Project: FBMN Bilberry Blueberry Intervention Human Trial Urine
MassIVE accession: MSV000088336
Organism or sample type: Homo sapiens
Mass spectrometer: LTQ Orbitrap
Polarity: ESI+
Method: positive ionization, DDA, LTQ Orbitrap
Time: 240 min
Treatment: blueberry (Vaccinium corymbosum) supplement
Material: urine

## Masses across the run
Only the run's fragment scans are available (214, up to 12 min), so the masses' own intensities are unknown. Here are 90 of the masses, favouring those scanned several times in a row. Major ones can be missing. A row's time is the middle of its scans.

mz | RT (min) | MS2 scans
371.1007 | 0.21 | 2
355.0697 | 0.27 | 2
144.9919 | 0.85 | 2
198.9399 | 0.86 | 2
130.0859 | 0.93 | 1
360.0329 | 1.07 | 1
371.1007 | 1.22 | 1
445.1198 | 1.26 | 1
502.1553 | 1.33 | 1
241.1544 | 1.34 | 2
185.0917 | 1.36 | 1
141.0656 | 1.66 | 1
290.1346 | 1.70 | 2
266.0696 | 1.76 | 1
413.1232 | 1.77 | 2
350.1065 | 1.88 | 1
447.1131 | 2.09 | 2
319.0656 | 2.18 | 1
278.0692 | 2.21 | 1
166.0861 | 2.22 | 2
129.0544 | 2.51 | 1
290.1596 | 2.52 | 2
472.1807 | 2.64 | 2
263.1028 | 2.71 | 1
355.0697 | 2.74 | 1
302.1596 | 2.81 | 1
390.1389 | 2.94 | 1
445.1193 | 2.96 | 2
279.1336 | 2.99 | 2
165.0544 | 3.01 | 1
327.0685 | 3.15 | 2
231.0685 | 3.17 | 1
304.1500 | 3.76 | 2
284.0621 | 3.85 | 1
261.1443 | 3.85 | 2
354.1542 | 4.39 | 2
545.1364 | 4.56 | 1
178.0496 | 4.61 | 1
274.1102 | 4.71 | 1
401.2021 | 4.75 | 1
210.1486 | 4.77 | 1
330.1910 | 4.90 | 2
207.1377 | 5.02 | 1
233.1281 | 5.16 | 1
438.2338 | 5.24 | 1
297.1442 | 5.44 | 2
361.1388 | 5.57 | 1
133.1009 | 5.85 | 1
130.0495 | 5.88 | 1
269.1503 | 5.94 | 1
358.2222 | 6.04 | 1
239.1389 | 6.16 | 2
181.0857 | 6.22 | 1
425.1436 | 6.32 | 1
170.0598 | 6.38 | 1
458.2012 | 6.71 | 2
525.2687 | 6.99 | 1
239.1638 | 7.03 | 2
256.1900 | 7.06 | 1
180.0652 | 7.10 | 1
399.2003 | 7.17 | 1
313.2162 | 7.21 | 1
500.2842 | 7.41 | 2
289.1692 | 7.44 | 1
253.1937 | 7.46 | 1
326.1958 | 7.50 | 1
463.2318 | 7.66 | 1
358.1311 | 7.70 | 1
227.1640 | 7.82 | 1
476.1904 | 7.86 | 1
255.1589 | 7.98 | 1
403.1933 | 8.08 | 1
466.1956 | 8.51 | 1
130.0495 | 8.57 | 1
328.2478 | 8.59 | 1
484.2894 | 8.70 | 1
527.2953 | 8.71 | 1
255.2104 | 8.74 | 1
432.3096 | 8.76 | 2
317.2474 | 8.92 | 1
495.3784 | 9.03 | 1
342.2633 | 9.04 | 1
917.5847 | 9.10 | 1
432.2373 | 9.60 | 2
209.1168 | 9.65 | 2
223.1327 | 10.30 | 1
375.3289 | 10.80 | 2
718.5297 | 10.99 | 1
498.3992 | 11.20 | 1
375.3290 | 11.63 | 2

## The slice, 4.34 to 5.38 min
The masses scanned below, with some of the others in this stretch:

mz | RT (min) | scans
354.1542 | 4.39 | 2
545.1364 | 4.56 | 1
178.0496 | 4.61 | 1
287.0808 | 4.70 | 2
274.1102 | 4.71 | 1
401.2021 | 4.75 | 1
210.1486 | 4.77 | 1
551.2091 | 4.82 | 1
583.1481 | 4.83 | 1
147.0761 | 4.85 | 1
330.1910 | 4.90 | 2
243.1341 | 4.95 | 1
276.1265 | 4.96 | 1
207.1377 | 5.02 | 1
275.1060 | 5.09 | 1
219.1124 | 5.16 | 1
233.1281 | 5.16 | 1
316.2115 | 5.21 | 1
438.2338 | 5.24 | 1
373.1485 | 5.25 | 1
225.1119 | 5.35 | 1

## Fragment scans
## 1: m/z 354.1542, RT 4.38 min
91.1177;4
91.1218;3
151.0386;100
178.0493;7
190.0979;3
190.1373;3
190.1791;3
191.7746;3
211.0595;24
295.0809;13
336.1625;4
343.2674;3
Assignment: Composition C17H24NO7+; not identified further.
Peak assignments:
- 295.0809 C14H15O7+
- 211.0595 C10H11O5+
- 178.0493 C9H8NO3+
- 151.0386 C8H7O3+

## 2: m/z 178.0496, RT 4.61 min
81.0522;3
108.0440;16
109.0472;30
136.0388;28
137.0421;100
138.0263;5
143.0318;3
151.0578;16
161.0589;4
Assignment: Ion C9H8NO3+, likely [M+H]+ of C9H7NO3; structure open. Some main peaks are unassigned, so the spectrum may be mixed.

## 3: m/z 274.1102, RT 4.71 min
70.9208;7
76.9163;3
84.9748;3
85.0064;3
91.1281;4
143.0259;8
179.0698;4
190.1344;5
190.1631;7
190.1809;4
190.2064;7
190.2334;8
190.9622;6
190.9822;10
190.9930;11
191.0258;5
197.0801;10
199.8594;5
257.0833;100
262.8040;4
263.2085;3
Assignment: Losses from the precursor: NH3 to 257.0833. Formula candidates: C12H20NO4S+, score 0.16. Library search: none.

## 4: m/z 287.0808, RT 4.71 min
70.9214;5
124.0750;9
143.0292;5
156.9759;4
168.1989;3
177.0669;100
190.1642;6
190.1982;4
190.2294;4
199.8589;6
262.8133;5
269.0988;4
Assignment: Formula candidates: C9H21O6P2+, score 0.09. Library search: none.

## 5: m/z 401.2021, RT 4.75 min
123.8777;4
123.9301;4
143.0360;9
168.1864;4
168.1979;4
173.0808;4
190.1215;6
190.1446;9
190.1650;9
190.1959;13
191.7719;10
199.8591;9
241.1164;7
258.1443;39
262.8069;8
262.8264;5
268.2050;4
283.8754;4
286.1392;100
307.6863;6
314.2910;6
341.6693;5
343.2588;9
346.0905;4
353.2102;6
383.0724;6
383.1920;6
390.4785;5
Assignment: Tentative composition C17H29N4O7+.
Peak assignments:
- 383.1920 C17H27N4O6+
- 286.1392 C12H20N3O5+
- 258.1443 C11H20N3O4+
- 190.1215 C12H16NO+

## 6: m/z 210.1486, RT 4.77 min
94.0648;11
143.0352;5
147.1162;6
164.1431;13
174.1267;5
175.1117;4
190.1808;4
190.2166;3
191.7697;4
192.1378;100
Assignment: Composition C12H20NO2+; not identified further.
Peak assignments:
- 192.1378 C12H18NO+
- 175.1117 C12H15O+
- 174.1267 C12H16N+
- 164.1431 C11H18N+
- 147.1162 C11H15+
- 94.0648 C6H8N+

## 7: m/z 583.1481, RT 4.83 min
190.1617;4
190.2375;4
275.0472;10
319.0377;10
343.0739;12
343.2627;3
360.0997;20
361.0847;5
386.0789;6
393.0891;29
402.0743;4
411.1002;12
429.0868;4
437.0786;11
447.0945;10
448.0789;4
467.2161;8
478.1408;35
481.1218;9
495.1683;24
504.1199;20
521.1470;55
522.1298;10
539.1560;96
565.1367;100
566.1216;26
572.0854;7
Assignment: Losses from the precursor: NH3 to 566.1216, H2O to 565.1367. No confident formula. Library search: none.

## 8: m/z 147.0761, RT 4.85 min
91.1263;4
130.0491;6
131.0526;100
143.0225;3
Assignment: Composition C5H11N2O3+; not identified further. This scan alone may not settle the call. Some main peaks are unassigned, so the spectrum may be mixed.

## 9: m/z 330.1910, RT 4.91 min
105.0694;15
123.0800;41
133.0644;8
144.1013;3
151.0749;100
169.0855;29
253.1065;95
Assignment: Composition C16H28NO6+; not identified further. Class: Fatty Acyls.
Peak assignments:
- 253.1065 C13H17O5+
- 169.0855 C9H13O3+
- 151.0749 C9H11O2+
- 133.0644 C9H9O+
- 123.0800 C8H11O+
- 105.0694 C8H9+

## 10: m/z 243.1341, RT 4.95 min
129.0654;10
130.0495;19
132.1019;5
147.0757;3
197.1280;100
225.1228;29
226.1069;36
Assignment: Ion C11H19N2O4+, likely [M+H]+ of C11H18N2O4; structure open. Class: Carboxylic acids and derivatives.
Peak assignments:
- 226.1069 C11H16NO4+
- 225.1228 C11H17N2O3+
- 197.1280 C10H17N2O2+
- 132.1019 C6H14NO2+
- 130.0495 C5H8NO3+
- 129.0654 C5H9N2O2+

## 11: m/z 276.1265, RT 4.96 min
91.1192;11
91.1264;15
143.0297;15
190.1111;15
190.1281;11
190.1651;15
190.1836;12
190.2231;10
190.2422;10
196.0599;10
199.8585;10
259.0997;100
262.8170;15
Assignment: Tentative composition C12H22NO4S+. This scan alone may not settle the call.

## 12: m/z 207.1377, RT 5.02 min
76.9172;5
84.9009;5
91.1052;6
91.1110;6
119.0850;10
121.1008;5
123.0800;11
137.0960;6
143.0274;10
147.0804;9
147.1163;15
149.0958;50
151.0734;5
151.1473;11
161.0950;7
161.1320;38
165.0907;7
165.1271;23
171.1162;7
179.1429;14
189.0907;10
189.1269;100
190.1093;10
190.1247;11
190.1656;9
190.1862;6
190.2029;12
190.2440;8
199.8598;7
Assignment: Composition C13H19O2+; not identified further.
Peak assignments:
- 189.1269 C13H17O+
- 179.1429 C12H19O+
- 171.1162 C13H15+
- 165.1271 C11H17O+
- 165.0907 C10H13O2+
- 161.1320 C12H17+
- 161.0950 C11H13O+
- 151.1473 C11H19+
- 149.0958 C10H13O+
- 147.1163 C11H15+
- 147.0804 C10H11O+
- 137.0960 C9H13O+
- 123.0800 C8H11O+
- 121.1008 C9H13+
- 119.0850 C9H11+
Structure candidates for C13H18O2 [M+H]+, most likely first:
- 4-Oxo-b-ionone, CC(=O)C=CC1=C(C)C(=O)CCC1(C)C (18%)
- CC1=CCC2(O1)C(C)=CC(=O)CC2(C)C (6%)
- 10-acetyl-9-methylspiro[4.5]dec-8-en-7-one, CC(=O)C1C(C)=CC(=O)CC12CCCC2 (4%)
- something else (72%)

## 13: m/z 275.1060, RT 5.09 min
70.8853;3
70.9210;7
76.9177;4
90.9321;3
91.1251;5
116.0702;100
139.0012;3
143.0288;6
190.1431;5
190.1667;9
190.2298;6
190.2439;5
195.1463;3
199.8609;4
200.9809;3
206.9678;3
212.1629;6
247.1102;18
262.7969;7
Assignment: Ion C11H19N2O4S+, likely [M+H]+ of C11H18N2O4S; structure open. Class: Carboxylic acids and derivatives. This scan alone may not settle the call.
Peak assignments:
- 247.1102 C10H19N2O3S+
- 116.0702 C5H10NO2+
Structure candidates for C11H18N2O4S [M+H]+, most likely first:
- CSCCC(NC=O)C(=O)N1CCCC1C(=O)O (in silico) (14%)
- something else (86%)

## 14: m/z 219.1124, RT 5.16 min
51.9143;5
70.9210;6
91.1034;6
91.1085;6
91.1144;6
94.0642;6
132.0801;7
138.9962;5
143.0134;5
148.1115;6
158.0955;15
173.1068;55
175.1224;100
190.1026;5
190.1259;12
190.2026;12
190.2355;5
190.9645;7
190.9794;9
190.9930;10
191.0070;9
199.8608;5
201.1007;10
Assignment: Ion C12H15N2O2+, likely [M+H]+ of C12H14N2O2; structure open.
Peak assignments:
- 175.1224 C11H15N2+
- 173.1068 C11H13N2+
- 158.0955 C11H12N+
- 148.1115 C10H14N+
- 132.0801 C9H10N+
- 94.0642 C6H8N+

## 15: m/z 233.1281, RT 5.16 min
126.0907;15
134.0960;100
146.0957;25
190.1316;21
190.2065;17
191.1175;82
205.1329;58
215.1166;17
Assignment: Ion C13H17N2O2+, likely [M+H]+ of C13H16N2O2; structure open.
Peak assignments:
- 215.1166 C13H15N2O+
- 205.1329 C12H17N2O+
- 191.1175 C11H15N2O+
- 146.0957 C10H12N+
- 134.0960 C9H12N+
- 126.0907 C7H12NO+

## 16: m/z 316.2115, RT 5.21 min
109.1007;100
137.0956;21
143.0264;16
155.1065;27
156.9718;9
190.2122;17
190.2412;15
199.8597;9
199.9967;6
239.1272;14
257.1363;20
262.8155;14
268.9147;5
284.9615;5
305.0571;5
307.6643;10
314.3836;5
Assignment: Composition C16H30NO5+; not identified further.
Peak assignments:
- 239.1272 C13H19O4+
- 155.1065 C9H15O2+
- 137.0956 C9H13O+
- 109.1007 C8H13+

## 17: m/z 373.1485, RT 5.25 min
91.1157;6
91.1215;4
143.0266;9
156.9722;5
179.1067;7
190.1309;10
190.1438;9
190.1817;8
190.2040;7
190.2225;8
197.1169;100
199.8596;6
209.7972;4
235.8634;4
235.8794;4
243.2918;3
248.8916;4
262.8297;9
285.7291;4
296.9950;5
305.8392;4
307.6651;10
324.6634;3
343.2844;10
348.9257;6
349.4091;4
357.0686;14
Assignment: Tentative composition C17H25O9+.
Peak assignments:
- 197.1169 C11H17O3+
- 179.1067 C11H15O2+
Structure candidates for C17H24O9 [M+H]+, most likely first:
- Glycosylatelactone A, CCc1c(OC2OC(C(=O)O)C(O)C(O)C2O)cc(C(C)CC)oc1=O (10%)
- something else (90%)

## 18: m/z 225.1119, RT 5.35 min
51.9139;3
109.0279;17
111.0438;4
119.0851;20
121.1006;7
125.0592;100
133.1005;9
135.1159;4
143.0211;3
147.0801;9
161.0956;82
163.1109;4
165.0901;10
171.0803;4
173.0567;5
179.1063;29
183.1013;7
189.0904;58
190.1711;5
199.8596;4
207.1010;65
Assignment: Ion C12H17O4+, likely [M+H]+ of C12H16O4; structure open.
Peak assignments:
- 207.1010 C12H15O3+
- 189.0904 C12H13O2+
- 183.1013 C10H15O3+
- 179.1063 C11H15O2+
- 165.0901 C10H13O2+
- 163.1109 C11H15O+
- 161.0956 C11H13O+
- 147.0801 C10H11O+
- 135.1159 C10H15+
- 133.1005 C10H13+
- 125.0592 C7H9O2+
- 121.1006 C9H13+
- 119.0851 C9H11+
- 109.0279 C6H5O2+

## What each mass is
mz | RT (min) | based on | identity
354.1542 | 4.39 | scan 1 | C17H24NO7+
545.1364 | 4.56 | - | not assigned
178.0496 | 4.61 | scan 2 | probably C9H7NO3 [M+H]+ (the spectrum may be mixed)
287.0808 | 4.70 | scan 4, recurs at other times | not assigned (perhaps background, or a peak's tail)
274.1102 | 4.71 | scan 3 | not assigned
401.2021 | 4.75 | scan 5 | tentatively C17H29N4O7+
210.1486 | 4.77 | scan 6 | C12H20NO2+
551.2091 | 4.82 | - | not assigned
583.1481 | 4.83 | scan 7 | not assigned
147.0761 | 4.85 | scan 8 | probably C5H11N2O3+ (the spectrum may be mixed)
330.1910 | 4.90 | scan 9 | C16H28NO6+
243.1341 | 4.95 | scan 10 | probably C11H18N2O4 [M+H]+
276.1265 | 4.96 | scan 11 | tentatively C12H22NO4S+
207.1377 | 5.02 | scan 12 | C13H19O2+
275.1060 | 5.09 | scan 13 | probably C11H18N2O4S [M+H]+
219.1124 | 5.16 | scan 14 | probably C12H14N2O2 [M+H]+
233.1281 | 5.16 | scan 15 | probably C13H16N2O2 [M+H]+
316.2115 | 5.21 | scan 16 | C16H30NO5+
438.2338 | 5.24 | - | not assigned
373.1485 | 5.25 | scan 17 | tentatively C17H25O9+
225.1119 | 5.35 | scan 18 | probably C12H16O4 [M+H]+